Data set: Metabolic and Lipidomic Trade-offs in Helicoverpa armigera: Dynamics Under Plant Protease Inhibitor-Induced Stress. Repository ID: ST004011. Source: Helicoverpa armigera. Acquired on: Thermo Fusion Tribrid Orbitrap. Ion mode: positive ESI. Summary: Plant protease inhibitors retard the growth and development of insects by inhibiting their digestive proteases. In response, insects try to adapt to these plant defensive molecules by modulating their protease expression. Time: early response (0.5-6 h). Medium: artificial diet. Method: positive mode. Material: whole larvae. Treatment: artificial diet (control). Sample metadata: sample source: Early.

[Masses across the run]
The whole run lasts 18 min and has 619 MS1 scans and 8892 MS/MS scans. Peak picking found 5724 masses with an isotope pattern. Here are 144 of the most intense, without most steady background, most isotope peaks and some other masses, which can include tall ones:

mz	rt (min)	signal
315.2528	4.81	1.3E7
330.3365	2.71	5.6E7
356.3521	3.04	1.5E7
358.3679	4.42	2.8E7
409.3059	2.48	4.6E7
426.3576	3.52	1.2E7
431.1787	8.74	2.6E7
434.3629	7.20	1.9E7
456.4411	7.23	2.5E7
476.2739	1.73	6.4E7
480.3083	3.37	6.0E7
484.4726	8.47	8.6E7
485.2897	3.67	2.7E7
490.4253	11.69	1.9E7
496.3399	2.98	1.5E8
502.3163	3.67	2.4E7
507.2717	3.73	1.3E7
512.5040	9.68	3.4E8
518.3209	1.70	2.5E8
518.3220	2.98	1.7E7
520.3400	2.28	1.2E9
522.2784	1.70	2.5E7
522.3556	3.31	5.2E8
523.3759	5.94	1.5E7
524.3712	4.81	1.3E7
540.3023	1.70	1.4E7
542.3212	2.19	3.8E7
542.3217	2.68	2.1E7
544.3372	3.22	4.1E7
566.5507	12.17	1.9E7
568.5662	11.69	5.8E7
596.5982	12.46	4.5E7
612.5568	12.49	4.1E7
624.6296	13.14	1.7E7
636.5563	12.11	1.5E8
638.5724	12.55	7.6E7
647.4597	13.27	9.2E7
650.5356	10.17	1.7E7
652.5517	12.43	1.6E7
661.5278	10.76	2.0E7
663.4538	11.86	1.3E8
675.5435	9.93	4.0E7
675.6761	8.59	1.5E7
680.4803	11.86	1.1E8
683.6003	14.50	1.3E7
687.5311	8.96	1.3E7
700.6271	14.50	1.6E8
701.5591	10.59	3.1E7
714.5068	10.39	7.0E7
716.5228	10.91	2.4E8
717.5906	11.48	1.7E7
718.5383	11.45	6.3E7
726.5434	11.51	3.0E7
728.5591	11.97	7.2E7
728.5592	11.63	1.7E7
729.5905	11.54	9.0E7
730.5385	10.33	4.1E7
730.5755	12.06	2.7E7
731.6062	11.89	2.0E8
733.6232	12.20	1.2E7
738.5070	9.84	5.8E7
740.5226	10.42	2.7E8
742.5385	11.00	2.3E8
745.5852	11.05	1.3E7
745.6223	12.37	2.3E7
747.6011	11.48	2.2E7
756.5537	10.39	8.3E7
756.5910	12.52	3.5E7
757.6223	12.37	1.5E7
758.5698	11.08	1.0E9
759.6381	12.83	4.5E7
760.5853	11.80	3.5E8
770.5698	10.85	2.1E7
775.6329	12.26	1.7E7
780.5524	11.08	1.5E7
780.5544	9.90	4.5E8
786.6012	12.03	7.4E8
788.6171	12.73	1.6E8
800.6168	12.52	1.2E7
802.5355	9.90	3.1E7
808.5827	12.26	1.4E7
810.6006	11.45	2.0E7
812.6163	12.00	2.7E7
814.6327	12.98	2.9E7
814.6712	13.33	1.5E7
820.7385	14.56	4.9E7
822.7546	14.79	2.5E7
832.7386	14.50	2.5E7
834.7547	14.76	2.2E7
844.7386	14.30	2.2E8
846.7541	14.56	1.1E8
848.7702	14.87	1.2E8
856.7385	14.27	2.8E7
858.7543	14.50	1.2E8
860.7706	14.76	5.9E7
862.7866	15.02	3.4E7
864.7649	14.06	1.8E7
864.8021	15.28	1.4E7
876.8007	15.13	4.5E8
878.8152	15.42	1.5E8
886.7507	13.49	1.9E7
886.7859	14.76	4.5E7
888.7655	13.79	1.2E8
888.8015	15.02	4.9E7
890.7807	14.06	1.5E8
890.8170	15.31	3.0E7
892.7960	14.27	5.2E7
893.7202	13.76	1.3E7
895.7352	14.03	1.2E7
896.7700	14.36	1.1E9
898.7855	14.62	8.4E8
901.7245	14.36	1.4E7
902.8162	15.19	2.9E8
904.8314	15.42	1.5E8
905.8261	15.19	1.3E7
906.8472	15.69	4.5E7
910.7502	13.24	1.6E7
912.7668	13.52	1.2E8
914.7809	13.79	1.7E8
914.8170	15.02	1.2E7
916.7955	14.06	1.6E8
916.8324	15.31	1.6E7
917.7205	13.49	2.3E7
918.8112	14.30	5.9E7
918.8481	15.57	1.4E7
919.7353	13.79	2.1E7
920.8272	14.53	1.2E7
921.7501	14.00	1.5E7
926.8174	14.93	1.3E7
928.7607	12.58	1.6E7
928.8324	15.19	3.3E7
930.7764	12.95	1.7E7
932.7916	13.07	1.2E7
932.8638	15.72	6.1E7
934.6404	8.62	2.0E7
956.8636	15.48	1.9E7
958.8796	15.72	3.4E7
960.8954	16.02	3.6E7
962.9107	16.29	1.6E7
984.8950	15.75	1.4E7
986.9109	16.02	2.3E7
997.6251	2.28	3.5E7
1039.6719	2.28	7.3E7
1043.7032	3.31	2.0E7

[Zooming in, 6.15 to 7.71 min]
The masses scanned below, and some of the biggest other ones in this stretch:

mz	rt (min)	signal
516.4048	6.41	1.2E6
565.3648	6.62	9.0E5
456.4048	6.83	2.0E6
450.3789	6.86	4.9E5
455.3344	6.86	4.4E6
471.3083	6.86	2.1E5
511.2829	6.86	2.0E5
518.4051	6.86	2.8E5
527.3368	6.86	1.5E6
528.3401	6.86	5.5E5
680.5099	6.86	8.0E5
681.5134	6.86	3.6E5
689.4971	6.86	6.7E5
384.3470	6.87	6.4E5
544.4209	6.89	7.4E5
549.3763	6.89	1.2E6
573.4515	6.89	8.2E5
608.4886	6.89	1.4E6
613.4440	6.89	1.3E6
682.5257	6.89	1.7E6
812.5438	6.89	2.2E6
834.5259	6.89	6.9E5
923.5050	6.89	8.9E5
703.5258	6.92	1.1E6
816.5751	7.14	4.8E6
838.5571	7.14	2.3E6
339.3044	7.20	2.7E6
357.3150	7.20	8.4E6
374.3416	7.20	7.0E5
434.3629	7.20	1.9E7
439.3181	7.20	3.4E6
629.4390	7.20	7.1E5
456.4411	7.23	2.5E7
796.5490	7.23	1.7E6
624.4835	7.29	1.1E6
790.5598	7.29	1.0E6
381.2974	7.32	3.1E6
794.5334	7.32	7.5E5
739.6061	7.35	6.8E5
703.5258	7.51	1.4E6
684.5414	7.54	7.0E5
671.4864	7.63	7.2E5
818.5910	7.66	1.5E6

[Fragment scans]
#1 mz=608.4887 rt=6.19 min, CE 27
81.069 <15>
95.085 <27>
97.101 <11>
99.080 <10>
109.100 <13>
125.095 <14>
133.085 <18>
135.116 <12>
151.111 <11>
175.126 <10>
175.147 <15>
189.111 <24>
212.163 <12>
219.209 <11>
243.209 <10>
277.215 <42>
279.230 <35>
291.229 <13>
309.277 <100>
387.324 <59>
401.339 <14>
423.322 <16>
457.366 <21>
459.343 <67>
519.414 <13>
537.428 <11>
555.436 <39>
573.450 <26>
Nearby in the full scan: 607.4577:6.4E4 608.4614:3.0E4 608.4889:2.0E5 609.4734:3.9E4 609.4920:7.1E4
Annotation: Likely formula C36H62O6 ([M+NH4]+, ion C36H66NO6+). Another ion of the same compound would help confirm this.
Annotated peaks:
  81.069: C6H9+
  95.085: C7H11+
  97.101: C7H13+
  99.080: C6H11O+
  109.100: C8H13+
  125.095: C8H13O+
  135.116: C10H15+
  151.111: C10H15O+
  175.147: C13H19+
  189.111: C9H17O4+
  212.163: C12H22NO2+
  219.209: C16H27+
  243.209: C18H27+
  277.215: C18H29O2+
  279.230: C18H31O2+
  291.229: C19H31O2+
  309.277: C20H37O2+
  387.324: C26H43O2+
  401.339: C27H45O2+
  537.428: C36H57O3+
  555.436: C36H59O4+ loss of 2 H2O + NH3
  573.450: C36H61O5+ loss of H2O + NH3

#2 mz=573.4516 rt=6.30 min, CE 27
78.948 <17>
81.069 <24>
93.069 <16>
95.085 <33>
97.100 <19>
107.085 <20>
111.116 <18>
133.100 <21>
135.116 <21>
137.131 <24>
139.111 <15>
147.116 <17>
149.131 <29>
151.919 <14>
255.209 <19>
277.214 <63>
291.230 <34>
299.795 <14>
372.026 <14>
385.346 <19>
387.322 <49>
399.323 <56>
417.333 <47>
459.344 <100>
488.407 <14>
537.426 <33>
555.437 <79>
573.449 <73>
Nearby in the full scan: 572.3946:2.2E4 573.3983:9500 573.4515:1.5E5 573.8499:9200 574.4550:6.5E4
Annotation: Comes out with scan 1, and the two masses fit one molecule, C36H62O6, as [M+NH4]+ there and [M+H-H2O]+ here. The ion is then C36H61O5+.
Annotated peaks:
  81.069: C6H9+
  93.069: C7H9+
  95.085: C7H11+
  97.100: C7H13+
  107.085: C8H11+
  111.116: C8H15+
  133.100: C10H13+
  135.116: C10H15+
  137.131: C10H17+
  139.111: C9H15O+
  147.116: C11H15+
  149.131: C11H17+
  255.209: C19H27+
  277.214: C18H29O2+
  291.230: C19H31O2+
  387.322: C26H43O2+ loss of C10H18O3
  399.323: C27H43O2+ loss of C9H18O3
  417.333: C27H45O3+ loss of C9H16O2
  459.344: C29H47O4+ loss of C7H14O
  537.426: C36H57O3+ loss of 2 H2O
  555.437: C36H59O4+ loss of H2O
  573.449: precursor

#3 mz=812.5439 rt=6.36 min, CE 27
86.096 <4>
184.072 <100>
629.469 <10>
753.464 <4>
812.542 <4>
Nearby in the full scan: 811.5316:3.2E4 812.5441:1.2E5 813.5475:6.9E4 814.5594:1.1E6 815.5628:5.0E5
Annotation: The ion is C44H79NO10P+. Class: Glycerophospholipids.
Annotated peaks:
  86.096: C5H12N+
  184.072: C5H15NO4P+
  812.542: precursor

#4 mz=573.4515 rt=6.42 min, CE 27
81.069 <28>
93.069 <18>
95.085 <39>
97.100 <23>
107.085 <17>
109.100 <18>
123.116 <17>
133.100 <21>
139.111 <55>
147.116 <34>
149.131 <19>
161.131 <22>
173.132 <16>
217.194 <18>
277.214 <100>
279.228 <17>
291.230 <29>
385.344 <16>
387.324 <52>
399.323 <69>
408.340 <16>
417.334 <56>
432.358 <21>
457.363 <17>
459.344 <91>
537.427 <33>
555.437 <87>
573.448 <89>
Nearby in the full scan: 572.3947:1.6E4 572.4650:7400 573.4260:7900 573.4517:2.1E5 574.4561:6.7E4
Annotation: This mass peaks at the same time as that of scan 1, and together they fit one molecule, C36H62O6, as [M+NH4]+ there and [M+H-H2O]+ here. The ion is then C36H61O5+.
Annotated peaks:
  81.069: C6H9+
  93.069: C7H9+
  95.085: C7H11+
  97.100: C7H13+
  107.085: C8H11+
  109.100: C8H13+
  123.116: C9H15+
  133.100: C10H13+
  139.111: C9H15O+
  147.116: C11H15+
  149.131: C11H17+
  161.131: C12H17+
  173.132: C13H17+
  217.194: C16H25+
  277.214: C18H29O2+
  291.230: C19H31O2+
  385.344: C27H45O+ loss of C9H16O4
  387.324: C26H43O2+ loss of C10H18O3
  399.323: C27H43O2+ loss of C9H18O3
  417.334: C27H45O3+ loss of C9H16O2
  432.358: C28H48O3+•
  457.363: C30H49O3+ loss of C6H12O2
  459.344: C29H47O4+ loss of C7H14O
  537.427: C36H57O3+ loss of 2 H2O
  555.437: C36H59O4+ loss of H2O
  573.448: precursor

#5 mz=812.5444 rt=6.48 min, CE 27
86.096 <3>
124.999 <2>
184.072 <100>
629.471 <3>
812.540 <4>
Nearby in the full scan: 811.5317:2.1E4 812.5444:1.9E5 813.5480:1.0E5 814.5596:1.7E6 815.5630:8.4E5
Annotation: The ion is C44H79NO10P+.
Annotated peaks:
  184.072: C5H15NO4P+
  812.540: precursor

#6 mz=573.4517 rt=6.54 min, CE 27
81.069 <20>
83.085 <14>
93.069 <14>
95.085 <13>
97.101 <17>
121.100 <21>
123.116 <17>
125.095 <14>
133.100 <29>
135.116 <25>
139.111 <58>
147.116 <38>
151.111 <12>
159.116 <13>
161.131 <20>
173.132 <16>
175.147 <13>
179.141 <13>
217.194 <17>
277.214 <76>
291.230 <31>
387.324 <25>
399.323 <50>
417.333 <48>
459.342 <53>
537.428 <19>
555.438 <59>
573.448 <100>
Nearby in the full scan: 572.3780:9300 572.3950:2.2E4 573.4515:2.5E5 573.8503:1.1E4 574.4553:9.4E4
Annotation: This mass peaks at the same time as that of scan 1, and the two masses fit one molecule, C36H62O6, as [M+NH4]+ there and [M+H-H2O]+ here. So this ion is probably C36H61O5+.
Annotated peaks:
  81.069: C6H9+
  83.085: C6H11+
  93.069: C7H9+
  95.085: C7H11+
  97.101: C7H13+
  121.100: C9H13+
  123.116: C9H15+
  125.095: C8H13O+
  133.100: C10H13+
  135.116: C10H15+
  139.111: C9H15O+
  147.116: C11H15+
  151.111: C10H15O+
  159.116: C12H15+
  161.131: C12H17+
  173.132: C13H17+
  175.147: C13H19+
  179.141: C12H19O+
  217.194: C16H25+
  277.214: C18H29O2+
  291.230: C19H31O2+
  387.324: C26H43O2+ loss of C10H18O3
  399.323: C27H43O2+ loss of C9H18O3
  417.333: C27H45O3+ loss of C9H16O2
  537.428: C36H57O3+ loss of 2 H2O
  555.438: C36H59O4+ loss of H2O
  573.448: precursor

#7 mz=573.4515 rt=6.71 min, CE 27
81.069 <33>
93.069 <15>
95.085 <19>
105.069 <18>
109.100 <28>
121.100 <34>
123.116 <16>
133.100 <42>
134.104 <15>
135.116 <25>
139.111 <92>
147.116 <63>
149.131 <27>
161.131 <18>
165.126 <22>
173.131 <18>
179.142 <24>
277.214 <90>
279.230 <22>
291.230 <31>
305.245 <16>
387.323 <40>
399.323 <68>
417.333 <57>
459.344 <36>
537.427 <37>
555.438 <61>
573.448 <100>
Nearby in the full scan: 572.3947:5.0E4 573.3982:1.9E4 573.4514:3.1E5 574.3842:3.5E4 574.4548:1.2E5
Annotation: This mass peaks at the same time as that of scan 1, and the two masses fit one molecule, C36H62O6, as [M+NH4]+ there and [M+H-H2O]+ here. The ion is then C36H61O5+.
Annotated peaks:
  81.069: C6H9+
  93.069: C7H9+
  95.085: C7H11+
  105.069: C8H9+
  109.100: C8H13+
  121.100: C9H13+
  123.116: C9H15+
  133.100: C10H13+
  135.116: C10H15+
  139.111: C9H15O+
  147.116: C11H15+
  149.131: C11H17+
  161.131: C12H17+
  165.126: C11H17O+
  173.131: C13H17+
  179.142: C12H19O+
  277.214: C18H29O2+
  279.230: C18H31O2+
  291.230: C19H31O2+
  305.245: C20H33O2+
  387.323: C26H43O2+ loss of C10H18O3
  399.323: C27H43O2+ loss of C9H18O3
  417.333: C27H45O3+ loss of C9H16O2
  459.344: C29H47O4+ loss of C7H14O
  537.427: C36H57O3+ loss of 2 H2O
  555.438: C36H59O4+ loss of H2O
  573.448: precursor

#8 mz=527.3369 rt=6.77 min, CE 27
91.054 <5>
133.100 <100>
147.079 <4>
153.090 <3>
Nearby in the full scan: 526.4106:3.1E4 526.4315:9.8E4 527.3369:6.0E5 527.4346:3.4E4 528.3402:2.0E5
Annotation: Likely formula C32H46O6 ([M+H]+, ion C32H47O6+).
Annotated peaks:
  91.054: C7H7+
  133.100: C10H13+
  147.079: C10H11O+

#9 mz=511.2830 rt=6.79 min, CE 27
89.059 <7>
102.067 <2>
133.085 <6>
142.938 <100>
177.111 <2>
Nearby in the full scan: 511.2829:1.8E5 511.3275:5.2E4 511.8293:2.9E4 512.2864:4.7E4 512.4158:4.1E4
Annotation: Fragments with one fitting formula: 133.085 C6H13O3+, 89.059 C4H9O2+. No formula scored well. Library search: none.

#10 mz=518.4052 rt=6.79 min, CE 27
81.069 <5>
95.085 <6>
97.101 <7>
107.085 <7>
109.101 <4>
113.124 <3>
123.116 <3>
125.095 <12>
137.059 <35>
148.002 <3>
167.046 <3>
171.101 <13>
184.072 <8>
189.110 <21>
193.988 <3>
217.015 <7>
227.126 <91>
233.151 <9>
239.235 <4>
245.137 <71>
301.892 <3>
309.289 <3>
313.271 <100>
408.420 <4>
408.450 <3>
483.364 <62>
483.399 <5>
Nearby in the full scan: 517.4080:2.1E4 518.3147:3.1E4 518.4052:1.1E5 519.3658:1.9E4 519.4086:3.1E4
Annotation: Ion formula probably C28H56NO7+.
Annotated peaks:
  81.069: C6H9+
  95.085: C7H11+
  97.101: C7H13+
  107.085: C8H11+
  125.095: C8H13O+
  137.059: C8H9O2+
  171.101: C9H15O3+
  189.110: C9H17O4+
  227.126: C12H19O4+
  233.151: C15H21O2+
  239.235: C16H31O+
  245.137: C12H21O5+
  313.271: C19H37O3+
  483.364: C28H51O6+ loss of H2O + NH3

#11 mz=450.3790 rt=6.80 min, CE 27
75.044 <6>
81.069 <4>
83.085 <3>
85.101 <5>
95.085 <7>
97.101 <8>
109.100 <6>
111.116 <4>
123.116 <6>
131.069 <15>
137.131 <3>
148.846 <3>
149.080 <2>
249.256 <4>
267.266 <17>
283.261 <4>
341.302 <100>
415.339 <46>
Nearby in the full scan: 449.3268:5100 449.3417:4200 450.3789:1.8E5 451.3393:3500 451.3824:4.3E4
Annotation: Likely formula C24H48O6 ([M+NH4]+, ion C24H52NO6+).
Ranked candidates for C24H48O6 [M+NH4]+:
  3-(2,3-Dihydroxypropoxy)-2-hydroxypropyl stearate, CCCCCCCCCCCCCCCCCC(=O)OCC(O)COCC(O)CO 20%
  CCCCCCCCCCCCCCCCCC(=O)OC(CO)COCC(O)CO 4%
  none of these 76%
Annotated peaks:
  75.044: C3H7O2+
  81.069: C6H9+
  85.101: C6H13+
  95.085: C7H11+
  97.101: C7H13+
  109.100: C8H13+
  111.116: C8H15+
  123.116: C9H15+
  131.069: C6H11O3+
  341.302: C21H41O3+
  415.339: C24H47O5+ loss of H2O + NH3

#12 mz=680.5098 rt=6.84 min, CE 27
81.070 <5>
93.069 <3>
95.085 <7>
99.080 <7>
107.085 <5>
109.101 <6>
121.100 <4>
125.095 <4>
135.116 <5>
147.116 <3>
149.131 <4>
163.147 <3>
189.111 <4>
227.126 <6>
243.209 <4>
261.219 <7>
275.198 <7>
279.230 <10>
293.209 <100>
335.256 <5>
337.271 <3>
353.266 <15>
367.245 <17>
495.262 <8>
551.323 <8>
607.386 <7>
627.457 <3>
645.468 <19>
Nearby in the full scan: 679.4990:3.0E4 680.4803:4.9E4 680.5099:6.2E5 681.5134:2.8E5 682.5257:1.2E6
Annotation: Ion formula probably C39H70NO8+.
Annotated peaks:
  81.070: C6H9+
  95.085: C7H11+
  99.080: C6H11O+
  107.085: C8H11+
  109.101: C8H13+
  121.100: C9H13+
  135.116: C10H15+
  149.131: C11H17+
  189.111: C9H17O4+
  227.126: C12H19O4+
  261.219: C18H29O+
  275.198: C18H27O2+
  279.230: C18H31O2+
  293.209: C18H29O3+
  335.256: C21H35O3+
  353.266: C21H37O4+
  367.245: C21H35O5+
  645.468: C39H65O7+ loss of H2O + NH3

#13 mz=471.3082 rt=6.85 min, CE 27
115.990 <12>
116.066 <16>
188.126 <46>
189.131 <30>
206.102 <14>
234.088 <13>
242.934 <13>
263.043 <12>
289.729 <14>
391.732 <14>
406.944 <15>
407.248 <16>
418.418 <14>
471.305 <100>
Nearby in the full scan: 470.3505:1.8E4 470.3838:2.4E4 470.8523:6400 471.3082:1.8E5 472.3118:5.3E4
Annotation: Comes out with scan 11, and the two masses fit one molecule, C24H48O6, as [M+NH4]+ there and [M+K]+ here. So this ion is probably C24H48KO6+.

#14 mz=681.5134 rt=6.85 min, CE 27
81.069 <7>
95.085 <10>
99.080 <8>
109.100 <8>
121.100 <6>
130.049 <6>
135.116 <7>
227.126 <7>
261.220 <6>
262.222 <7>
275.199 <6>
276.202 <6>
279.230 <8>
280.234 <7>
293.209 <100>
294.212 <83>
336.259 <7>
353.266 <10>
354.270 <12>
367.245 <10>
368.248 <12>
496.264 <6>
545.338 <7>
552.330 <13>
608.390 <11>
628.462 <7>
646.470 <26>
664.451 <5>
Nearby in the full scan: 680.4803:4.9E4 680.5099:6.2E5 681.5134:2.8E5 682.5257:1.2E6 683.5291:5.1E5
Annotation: Fragments with one fitting formula: 135.116 C10H15+, 130.049 C5H8NO3+, 121.100 C9H13+, 109.100 C8H13+, 99.080 C6H11O+, 95.085 C7H11+, 81.069 C6H9+. No formula scored well. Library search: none.

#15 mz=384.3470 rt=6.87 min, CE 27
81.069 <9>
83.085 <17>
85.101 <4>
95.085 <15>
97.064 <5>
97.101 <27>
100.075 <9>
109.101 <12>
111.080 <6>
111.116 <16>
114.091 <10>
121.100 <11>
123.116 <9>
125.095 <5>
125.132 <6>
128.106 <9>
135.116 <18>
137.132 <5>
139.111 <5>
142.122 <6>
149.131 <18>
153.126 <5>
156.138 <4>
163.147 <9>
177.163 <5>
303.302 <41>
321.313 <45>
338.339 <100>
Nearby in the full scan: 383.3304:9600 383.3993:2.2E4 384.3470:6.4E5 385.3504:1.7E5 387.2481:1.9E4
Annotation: Likely formula C23H45NO3 ([M+H]+, ion C23H46NO3+).
Ranked candidates for C23H45NO3 [M+H]+:
  23-amino-23-oxotricosanoic acid, NC(=O)CCCCCCCCCCCCCCCCCCCCCC(=O)O 13%
  none of these 87%
Annotated peaks:
  81.069: C6H9+
  83.085: C6H11+
  85.101: C6H13+
  95.085: C7H11+
  97.064: C6H9O+
  97.101: C7H13+
  100.075: C5H10NO+
  109.101: C8H13+
  111.080: C7H11O+
  111.116: C8H15+
  114.091: C6H12NO+
  121.100: C9H13+
  123.116: C9H15+
  125.095: C8H13O+
  125.132: C9H17+
  128.106: C7H14NO+
  135.116: C10H15+
  137.132: C10H17+
  139.111: C9H15O+
  142.122: C8H16NO+
  149.131: C11H17+
  153.126: C10H17O+
  156.138: C9H18NO+
  163.147: C12H19+
  177.163: C13H21+
  303.302: C22H39+
  321.313: C22H41O+ loss of CH5NO2
  338.339: C22H44NO+ loss of CH2O2

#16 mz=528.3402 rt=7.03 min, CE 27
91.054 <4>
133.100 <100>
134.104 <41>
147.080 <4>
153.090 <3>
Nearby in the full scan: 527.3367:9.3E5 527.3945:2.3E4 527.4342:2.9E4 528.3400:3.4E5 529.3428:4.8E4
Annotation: Ion formula probably C32H47O6+. What was isolated is the M+1 isotope of that ion.

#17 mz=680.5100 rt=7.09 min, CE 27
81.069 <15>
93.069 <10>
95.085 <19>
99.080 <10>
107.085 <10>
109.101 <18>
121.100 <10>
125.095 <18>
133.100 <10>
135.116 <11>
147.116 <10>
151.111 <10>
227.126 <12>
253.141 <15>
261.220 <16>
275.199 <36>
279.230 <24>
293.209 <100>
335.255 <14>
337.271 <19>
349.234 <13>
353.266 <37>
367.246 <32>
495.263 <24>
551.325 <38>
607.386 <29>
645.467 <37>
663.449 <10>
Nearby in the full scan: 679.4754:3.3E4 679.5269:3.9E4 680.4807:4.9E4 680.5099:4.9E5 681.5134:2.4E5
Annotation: Ion formula probably C39H70NO8+.
Annotated peaks:
  81.069: C6H9+
  93.069: C7H9+
  95.085: C7H11+
  99.080: C6H11O+
  107.085: C8H11+
  109.101: C8H13+
  121.100: C9H13+
  125.095: C8H13O+
  133.100: C10H13+
  135.116: C10H15+
  147.116: C11H15+
  151.111: C10H15O+
  227.126: C12H19O4+
  253.141: C14H21O4+
  261.220: C18H29O+
  275.199: C18H27O2+
  279.230: C18H31O2+
  293.209: C18H29O3+
  335.255: C21H35O3+
  337.271: C21H37O3+
  349.234: C21H33O4+
  353.266: C21H37O4+
  367.246: C21H35O5+
  645.467: C39H65O7+ loss of H2O + NH3

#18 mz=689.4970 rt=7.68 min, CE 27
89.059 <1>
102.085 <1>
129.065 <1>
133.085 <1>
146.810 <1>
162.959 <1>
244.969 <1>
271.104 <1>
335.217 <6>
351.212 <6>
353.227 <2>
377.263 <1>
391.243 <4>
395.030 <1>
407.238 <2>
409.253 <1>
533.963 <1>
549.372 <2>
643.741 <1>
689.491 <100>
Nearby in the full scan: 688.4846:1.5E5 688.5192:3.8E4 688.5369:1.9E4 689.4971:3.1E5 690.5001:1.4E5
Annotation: Fragments with one fitting formula: 133.085 C6H13O3+, 129.065 C5H9N2O2+, 89.059 C4H9O2+. Commonly read as 89.059 (polyethylene glycol unit), though other structures fit. No formula scored well. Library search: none.

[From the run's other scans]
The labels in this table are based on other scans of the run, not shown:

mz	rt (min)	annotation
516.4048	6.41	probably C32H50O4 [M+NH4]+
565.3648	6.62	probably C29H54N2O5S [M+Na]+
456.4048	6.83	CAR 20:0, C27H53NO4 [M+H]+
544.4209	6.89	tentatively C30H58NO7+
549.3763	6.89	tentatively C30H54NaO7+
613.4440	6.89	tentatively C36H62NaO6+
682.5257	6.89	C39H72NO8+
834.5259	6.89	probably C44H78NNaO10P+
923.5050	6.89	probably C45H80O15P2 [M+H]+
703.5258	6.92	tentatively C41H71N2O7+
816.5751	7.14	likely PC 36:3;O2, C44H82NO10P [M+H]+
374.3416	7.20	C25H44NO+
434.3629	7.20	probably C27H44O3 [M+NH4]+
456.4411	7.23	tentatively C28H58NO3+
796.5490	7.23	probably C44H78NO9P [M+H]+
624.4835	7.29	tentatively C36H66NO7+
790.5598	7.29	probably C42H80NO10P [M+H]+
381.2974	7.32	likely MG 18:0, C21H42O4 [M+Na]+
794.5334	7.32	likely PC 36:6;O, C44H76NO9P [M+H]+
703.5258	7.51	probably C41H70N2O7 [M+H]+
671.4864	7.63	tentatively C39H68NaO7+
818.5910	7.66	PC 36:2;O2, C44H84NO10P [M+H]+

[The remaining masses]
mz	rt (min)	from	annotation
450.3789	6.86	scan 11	probably C24H48O6 [M+NH4]+
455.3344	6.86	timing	probably [M+Na]+ of the molecule that gives 450.3789 (C24H48O6)
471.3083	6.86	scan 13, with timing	probably [M+K]+ of the molecule that gives 450.3789 (C24H48O6)
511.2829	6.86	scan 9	no label
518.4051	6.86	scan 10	tentatively C28H56NO7+
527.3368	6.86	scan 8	probably C32H46O6 [M+H]+
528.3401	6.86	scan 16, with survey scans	probably an isotope peak of 527.3368
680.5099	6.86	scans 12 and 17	tentatively C39H70NO8+
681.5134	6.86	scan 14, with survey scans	probably an isotope peak of 680.5099
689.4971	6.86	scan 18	no label
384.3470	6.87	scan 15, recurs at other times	probably C23H45NO3 [M+H]+ (perhaps background, or a peak's tail)
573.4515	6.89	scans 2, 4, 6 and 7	tentatively C36H61O5+
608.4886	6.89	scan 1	probably C36H62O6 [M+NH4]+
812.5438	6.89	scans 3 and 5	C44H79NO10P+
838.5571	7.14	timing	probably [M+Na]+ of the molecule that gives 816.5751 (likely PC 36:3;O2)
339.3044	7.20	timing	probably [M+H-H2O]+ of the molecule that gives 374.3416 (C25H40O)
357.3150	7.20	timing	probably [M+H]+ of the molecule that gives 374.3416 (C25H40O)
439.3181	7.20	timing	probably [M+Na]+ of the molecule that gives 434.3629 (C27H44O3)
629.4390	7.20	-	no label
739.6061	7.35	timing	probably [2M+Na]+ of the molecule that gives 381.2974 (likely MG 18:0)
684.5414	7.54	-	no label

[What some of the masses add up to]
- At 6.86 min, 3 masses probably come from one molecule, C24H48O6: 450.3789 [M+NH4]+, 455.3344 [M+Na]+ and 471.3083 [M+K]+.
- At 7.14 min, 2 masses probably come from one molecule, likely PC 36:3;O2 (C44H82NO10P): 816.5751 [M+H]+ and 838.5571 [M+Na]+.
- At 7.20 min, 2 masses probably come from one molecule, C27H44O3: 434.3629 [M+NH4]+ and 439.3181 [M+Na]+.
- At 7.20 min, 3 masses probably come from one molecule, C25H40O: 374.3416 [M+NH4]+, 357.3150 [M+H]+ and 339.3044 [M+H-H2O]+.
- At 7.32 min, 2 masses probably come from one molecule, likely MG 18:0 (C21H42O4): 381.2974 [M+Na]+ and 739.6061 [2M+Na]+.